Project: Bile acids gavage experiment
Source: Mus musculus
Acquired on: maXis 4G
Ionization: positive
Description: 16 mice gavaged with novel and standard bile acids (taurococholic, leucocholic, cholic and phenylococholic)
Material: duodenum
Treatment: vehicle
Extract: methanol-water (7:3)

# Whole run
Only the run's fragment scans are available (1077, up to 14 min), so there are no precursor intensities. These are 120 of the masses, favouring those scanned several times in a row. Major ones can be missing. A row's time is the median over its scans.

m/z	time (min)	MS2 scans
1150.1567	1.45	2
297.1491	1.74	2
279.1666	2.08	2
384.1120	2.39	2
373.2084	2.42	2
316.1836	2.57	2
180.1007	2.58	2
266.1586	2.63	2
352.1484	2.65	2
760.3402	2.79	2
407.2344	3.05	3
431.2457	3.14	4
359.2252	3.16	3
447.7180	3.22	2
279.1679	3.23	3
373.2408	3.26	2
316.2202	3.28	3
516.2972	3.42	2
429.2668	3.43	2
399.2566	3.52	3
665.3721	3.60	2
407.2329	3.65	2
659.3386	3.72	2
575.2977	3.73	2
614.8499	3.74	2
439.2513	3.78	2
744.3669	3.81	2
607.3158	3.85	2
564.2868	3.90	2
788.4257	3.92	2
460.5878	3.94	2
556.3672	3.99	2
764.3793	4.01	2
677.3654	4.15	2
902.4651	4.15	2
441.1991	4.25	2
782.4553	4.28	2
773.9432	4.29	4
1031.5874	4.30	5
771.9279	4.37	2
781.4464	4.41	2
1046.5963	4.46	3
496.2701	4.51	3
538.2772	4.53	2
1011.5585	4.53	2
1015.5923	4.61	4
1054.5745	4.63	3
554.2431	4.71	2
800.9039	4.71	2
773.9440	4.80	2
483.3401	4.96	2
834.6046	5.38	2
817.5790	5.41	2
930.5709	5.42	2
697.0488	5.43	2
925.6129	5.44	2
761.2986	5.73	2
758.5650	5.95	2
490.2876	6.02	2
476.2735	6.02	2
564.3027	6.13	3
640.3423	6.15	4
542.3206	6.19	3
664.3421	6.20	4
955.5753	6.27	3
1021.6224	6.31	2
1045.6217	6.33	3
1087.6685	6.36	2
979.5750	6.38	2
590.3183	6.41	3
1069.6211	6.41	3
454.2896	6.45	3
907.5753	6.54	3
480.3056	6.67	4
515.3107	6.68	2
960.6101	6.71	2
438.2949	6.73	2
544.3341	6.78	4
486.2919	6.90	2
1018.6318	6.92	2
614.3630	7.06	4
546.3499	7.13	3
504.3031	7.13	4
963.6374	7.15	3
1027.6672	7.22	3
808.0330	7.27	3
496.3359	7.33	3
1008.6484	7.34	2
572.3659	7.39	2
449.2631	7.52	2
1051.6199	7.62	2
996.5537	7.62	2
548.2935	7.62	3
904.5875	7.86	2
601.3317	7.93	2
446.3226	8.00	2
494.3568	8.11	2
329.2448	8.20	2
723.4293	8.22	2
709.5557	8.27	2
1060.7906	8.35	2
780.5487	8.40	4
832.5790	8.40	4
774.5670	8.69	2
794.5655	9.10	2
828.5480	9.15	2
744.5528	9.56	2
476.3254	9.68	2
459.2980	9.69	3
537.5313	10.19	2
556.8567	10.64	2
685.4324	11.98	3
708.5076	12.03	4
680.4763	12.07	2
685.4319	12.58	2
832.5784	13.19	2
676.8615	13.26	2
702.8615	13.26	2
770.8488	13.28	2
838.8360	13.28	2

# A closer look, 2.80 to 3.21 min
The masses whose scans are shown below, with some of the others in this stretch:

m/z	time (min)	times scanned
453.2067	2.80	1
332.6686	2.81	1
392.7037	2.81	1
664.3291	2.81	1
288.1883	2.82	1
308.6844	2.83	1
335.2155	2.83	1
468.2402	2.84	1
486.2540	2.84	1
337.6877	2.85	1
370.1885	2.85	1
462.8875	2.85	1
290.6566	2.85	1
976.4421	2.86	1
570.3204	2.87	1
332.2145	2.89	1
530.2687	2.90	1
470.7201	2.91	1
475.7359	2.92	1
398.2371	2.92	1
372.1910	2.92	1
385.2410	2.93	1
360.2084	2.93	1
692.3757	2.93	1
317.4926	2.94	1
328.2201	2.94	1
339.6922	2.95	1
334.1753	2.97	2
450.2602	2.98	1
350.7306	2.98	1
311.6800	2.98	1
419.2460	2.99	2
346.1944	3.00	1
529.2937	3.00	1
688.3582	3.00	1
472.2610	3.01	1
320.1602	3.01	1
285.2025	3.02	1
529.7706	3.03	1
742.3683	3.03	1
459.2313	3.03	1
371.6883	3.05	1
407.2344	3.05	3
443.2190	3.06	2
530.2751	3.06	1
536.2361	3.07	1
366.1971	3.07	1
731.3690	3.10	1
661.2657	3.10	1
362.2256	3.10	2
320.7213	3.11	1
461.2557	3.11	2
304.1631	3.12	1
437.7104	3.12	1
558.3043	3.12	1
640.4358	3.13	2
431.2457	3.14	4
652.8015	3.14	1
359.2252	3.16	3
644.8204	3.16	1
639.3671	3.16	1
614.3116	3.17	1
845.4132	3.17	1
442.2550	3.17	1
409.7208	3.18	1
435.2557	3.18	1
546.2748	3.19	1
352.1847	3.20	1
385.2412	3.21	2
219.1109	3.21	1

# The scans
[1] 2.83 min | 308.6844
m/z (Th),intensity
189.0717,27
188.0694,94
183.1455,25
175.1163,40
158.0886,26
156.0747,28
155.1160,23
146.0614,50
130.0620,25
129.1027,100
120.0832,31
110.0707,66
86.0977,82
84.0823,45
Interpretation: Not annotated.

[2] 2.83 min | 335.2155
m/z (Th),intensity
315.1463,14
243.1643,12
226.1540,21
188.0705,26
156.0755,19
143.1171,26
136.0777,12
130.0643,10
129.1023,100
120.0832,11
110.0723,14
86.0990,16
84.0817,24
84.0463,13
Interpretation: Fragments with one fitting formula: 129.1023 C6H13N2O+.

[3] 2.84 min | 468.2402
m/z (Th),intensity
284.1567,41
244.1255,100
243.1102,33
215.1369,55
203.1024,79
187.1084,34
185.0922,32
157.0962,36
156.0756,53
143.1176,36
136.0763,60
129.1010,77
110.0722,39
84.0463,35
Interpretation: Fragments with one fitting formula: 136.0763 C8H10NO+.

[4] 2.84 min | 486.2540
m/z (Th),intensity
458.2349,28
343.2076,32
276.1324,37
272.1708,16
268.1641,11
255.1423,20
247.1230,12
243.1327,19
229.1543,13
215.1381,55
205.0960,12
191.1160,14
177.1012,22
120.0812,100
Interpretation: Fragments with one fitting formula: 120.0812 C8H10N+.

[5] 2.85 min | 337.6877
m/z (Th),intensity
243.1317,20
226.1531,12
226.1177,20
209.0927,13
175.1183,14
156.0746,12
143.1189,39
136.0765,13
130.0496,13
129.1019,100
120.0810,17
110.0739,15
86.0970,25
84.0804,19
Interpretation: Fragments with one fitting formula: 136.0765 C8H10NO+, 130.0496 C5H8NO3+, 120.0810 C8H10N+, 86.0970 C5H12N+, 84.0804 C5H10N+.

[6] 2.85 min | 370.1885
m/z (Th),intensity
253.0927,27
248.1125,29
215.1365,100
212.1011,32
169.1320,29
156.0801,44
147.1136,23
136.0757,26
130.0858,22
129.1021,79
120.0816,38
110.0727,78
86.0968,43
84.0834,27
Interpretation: Fragments with one fitting formula: 147.1136 C6H15N2O2+, 120.0816 C8H10N+, 86.0968 C5H12N+.

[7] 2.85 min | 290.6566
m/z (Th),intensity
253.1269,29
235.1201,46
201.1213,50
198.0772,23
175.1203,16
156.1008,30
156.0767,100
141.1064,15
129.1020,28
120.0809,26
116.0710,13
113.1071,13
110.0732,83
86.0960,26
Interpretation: Fragments with one fitting formula: 86.0960 C5H12N+.

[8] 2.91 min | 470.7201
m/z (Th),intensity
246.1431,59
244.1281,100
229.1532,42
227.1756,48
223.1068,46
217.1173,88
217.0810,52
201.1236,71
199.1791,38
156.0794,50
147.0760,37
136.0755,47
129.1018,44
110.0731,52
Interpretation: Fragments with one fitting formula: 147.0760 C5H11N2O3+.

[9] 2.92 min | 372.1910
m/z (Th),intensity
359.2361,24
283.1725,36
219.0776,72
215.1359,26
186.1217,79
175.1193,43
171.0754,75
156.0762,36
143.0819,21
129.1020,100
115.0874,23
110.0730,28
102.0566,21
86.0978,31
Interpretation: Fragments with one fitting formula: 143.0819 C6H11N2O2+, 115.0874 C5H11N2O+.

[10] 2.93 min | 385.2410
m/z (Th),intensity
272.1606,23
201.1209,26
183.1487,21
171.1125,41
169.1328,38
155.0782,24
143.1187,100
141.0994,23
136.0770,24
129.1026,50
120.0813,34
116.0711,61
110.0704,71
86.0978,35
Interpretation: Fragments with one fitting formula: 143.1187 C7H15N2O+, 129.1026 C6H13N2O+, 120.0813 C8H10N+, 116.0711 C5H10NO2+.

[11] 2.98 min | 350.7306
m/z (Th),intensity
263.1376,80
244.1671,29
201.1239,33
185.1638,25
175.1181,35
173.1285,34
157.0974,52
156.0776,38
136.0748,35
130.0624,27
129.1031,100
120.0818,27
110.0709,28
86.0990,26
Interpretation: Fragments with one fitting formula: 129.1031 C6H13N2O+, 110.0709 C5H8N3+.

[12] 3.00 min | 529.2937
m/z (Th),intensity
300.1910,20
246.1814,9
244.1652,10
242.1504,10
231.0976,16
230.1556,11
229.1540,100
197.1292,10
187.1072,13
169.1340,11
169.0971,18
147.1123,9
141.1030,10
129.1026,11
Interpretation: Fragments with one fitting formula: 169.1340 C9H17N2O+, 141.1030 C7H13N2O+, 129.1026 C6H13N2O+.

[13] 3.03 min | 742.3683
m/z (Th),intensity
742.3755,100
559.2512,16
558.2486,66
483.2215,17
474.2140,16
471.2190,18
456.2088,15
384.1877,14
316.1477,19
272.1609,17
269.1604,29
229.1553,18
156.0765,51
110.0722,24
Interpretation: Ranked ion formulas (unconfirmed): C33H57N3NaO14+, score 0.60. The first would be C33H57N3O14 as [M+Na]+. Under C33H57N3NaO14+: fragment formulas: 558.2486 C19H41N3NaO14+, 456.2088 C18H34NO12+, 384.1877 C15H30NO10+, 316.1477 C11H23N3NaO6+, 272.1609 C12H22N3O4+, 269.1604 C11H25O7+, 229.1553 C11H21N2O3+, 156.0765 C6H10N3O2+, 110.0722 C5H8N3+.

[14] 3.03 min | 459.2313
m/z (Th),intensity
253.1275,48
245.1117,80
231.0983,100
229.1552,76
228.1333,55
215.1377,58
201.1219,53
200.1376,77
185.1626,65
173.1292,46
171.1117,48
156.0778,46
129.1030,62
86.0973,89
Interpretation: Fragments with one fitting formula: 173.1292 C8H17N2O2+, 129.1030 C6H13N2O+, 86.0973 C5H12N+.

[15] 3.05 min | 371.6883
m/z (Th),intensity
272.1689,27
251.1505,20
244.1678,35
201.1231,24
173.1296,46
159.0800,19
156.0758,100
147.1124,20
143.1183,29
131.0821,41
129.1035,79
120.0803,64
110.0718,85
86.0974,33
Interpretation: Fragments with one fitting formula: 143.1183 C7H15N2O+, 131.0821 C5H11N2O2+.

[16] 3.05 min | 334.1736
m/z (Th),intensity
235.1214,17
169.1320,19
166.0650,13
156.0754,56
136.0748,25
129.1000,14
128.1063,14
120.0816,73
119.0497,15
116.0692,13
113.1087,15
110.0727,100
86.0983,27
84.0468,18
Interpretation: Tentative composition C17H24N3O4+.

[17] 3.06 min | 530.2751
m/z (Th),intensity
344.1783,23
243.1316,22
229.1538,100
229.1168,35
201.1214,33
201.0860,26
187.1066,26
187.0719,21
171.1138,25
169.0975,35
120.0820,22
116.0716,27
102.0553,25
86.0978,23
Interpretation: Fragments with one fitting formula: 169.0975 C8H13N2O2+, 116.0716 C5H10NO2+, 102.0553 C4H8NO2+.

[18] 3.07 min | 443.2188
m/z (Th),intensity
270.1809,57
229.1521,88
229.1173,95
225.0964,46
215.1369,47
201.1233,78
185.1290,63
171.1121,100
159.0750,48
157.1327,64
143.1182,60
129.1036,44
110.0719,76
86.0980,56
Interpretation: Fragments with one fitting formula: 143.1182 C7H15N2O+.

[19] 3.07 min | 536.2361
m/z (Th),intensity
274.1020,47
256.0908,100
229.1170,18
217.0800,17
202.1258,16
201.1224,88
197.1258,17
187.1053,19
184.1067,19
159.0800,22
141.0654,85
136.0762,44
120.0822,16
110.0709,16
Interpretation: Fragments with one fitting formula: 136.0762 C8H10NO+, 110.0709 C5H8N3+.

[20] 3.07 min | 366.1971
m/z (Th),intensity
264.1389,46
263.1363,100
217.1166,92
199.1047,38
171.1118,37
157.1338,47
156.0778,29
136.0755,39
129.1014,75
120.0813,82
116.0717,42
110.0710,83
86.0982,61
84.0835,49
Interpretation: Fragments with one fitting formula: 157.1338 C8H17N2O+, 120.0813 C8H10N+, 110.0710 C5H8N3+.

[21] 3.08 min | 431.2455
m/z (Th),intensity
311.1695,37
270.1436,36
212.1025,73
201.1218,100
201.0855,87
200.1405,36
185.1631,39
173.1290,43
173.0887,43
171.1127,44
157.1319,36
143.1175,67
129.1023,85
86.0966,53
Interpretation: Fragments with one fitting formula: 173.1290 C8H17N2O2+, 129.1023 C6H13N2O+, 86.0966 C5H12N+.

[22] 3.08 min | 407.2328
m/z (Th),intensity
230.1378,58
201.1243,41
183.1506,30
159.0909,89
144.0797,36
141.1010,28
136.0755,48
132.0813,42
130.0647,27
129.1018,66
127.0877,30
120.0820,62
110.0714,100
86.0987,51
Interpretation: Fragments with one fitting formula: 132.0813 C9H10N+, 110.0714 C5H8N3+.

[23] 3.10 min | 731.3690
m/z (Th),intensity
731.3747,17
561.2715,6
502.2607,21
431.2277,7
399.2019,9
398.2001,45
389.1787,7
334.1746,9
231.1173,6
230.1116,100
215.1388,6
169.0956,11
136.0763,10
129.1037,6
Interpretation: Tentative composition C34H51N8O10+.

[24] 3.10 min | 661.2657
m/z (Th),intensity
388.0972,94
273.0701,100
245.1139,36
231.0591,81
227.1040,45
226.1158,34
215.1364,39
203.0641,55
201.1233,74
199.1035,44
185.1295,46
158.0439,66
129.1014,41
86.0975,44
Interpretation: No annotation.

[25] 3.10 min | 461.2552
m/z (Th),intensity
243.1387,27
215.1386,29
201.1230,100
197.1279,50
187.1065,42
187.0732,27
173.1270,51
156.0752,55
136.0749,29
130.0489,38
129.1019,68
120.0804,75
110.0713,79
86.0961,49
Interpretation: Fragments with one fitting formula: 120.0804 C8H10N+, 110.0713 C5H8N3+, 86.0961 C5H12N+.

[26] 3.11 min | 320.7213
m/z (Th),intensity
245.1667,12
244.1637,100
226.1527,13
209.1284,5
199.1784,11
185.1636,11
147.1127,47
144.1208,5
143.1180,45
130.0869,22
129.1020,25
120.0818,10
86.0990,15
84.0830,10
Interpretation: Fragments with one fitting formula: 120.0818 C8H10N+.

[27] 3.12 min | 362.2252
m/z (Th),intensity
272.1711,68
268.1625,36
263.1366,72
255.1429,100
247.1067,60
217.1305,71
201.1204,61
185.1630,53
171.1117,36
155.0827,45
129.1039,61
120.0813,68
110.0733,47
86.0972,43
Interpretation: Fragments with one fitting formula: 120.0813 C8H10N+, 86.0972 C5H12N+.

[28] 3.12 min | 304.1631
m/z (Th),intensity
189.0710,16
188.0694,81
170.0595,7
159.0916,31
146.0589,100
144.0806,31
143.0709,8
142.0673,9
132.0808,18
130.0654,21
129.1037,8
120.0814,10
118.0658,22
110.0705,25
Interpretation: Composition C16H22N3O3+; not identified further. This scan alone may not settle the call.

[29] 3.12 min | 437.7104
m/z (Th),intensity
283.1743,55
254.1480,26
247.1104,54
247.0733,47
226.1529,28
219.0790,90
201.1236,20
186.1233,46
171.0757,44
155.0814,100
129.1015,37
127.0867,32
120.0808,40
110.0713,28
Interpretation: Fragments with one fitting formula: 127.0867 C6H11N2O+, 120.0808 C8H10N+, 110.0713 C5H8N3+.

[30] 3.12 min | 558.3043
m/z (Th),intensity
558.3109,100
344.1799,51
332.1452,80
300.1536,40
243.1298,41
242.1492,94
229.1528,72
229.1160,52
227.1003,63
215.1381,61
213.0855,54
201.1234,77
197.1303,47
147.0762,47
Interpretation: Fragments with one fitting formula: 147.0762 C5H11N2O3+.

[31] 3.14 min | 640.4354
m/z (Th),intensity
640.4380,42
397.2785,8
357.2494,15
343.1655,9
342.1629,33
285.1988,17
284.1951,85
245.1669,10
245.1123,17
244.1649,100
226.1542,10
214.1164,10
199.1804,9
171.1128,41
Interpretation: Ion C31H58N7O7+, likely [M+H]+ of C31H57N7O7; structure open. Estimated probability 0.87.
Peaks:
171.1128 = C8H15N2O2+
199.1804 = C11H23N2O+
226.1542 = C9H18N6O+•
245.1123 = C8H15N5O4+•
284.1951 = C12H24N6O2+•
342.1629 = C24H22O2+•
357.2494 = C17H33N4O4+
397.2785 = C15H37N6O6+
640.4380 = C31H58N7O7+ (precursor)

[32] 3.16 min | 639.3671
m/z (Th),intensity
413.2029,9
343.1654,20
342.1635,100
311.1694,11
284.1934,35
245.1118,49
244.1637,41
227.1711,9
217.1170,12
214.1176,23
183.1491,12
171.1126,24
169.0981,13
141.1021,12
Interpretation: Ion C30H51N6O9+, likely [M+H]+ of C30H50N6O9; structure open. Estimated probability 0.88. Class: Polypeptides. This scan alone may not settle the call.
Peaks:
141.1021 = C7H13N2O+
169.0981 = C8H13N2O2+
171.1126 = C8H15N2O2+
183.1491 = C10H19N2O+
214.1176 = C7H14N6O2+•
245.1118 = C8H15N5O4+•
284.1934 = C9H26N5O5+
342.1635 = C10H24N5O8+
413.2029 = C18H29N4O7+

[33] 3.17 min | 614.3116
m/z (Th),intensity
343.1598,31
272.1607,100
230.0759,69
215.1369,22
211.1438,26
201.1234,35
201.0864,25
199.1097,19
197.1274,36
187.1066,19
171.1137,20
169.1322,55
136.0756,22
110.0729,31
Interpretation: Ion C26H44N7O10+, likely [M+H]+ of C26H43N7O10; structure open. This scan alone may not settle the call. Estimated probability 0.79.
Peaks:
136.0756 = C8H10NO+
171.1137 = C8H15N2O2+
197.1274 = C8H15N5O+•
201.0864 = C6H11N5O3+•
201.1234 = C9H17N2O3+
211.1438 = C11H19N2O2+
272.1607 = C12H22N3O4+
343.1598 = C13H27O10+

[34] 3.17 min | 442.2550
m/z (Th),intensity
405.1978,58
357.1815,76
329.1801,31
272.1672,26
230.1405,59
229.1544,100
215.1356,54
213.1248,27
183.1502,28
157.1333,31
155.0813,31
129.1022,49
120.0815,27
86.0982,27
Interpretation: Fragments with one fitting formula: 120.0815 C8H10N+.

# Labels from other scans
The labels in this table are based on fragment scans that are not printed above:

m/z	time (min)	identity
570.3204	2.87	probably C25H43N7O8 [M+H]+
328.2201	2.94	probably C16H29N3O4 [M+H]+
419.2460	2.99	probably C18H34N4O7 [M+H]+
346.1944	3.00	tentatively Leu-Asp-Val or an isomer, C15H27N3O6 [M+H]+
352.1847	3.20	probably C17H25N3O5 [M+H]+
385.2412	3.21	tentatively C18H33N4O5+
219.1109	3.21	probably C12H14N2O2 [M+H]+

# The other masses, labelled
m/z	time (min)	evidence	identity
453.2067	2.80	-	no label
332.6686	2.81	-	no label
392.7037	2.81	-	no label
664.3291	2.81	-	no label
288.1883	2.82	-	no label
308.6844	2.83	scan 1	no label
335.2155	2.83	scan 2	no label
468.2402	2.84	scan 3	no label
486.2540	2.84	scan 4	no label
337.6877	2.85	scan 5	no label
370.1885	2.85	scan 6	no label
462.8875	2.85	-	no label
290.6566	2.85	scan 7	no label
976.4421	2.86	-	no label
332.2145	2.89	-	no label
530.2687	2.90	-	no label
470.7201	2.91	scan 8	no label
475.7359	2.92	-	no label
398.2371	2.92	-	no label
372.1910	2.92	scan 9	no label
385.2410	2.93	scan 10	no label
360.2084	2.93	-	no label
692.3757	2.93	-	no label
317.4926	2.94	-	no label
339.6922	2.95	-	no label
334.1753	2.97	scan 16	tentatively C17H24N3O4+
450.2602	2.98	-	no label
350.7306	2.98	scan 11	no label
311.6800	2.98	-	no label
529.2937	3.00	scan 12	no label
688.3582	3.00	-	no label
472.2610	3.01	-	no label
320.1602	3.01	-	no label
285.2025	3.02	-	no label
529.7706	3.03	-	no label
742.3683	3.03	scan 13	no label
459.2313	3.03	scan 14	no label
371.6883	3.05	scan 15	no label
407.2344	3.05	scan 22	no label
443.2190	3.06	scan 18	no label
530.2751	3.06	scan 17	no label
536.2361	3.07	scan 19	no label
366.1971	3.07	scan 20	no label
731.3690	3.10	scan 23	tentatively C34H51N8O10+
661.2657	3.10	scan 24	no label
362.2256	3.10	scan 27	no label
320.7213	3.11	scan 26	no label
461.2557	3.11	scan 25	no label
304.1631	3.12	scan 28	probably C16H22N3O3+
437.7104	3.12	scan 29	no label
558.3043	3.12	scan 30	no label
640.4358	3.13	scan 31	probably C31H57N7O7 [M+H]+
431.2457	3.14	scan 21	no label
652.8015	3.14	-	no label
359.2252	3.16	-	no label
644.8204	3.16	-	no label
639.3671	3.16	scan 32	probably C30H50N6O9 [M+H]+
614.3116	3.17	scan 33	probably C26H43N7O10 [M+H]+
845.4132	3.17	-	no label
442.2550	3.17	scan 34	no label
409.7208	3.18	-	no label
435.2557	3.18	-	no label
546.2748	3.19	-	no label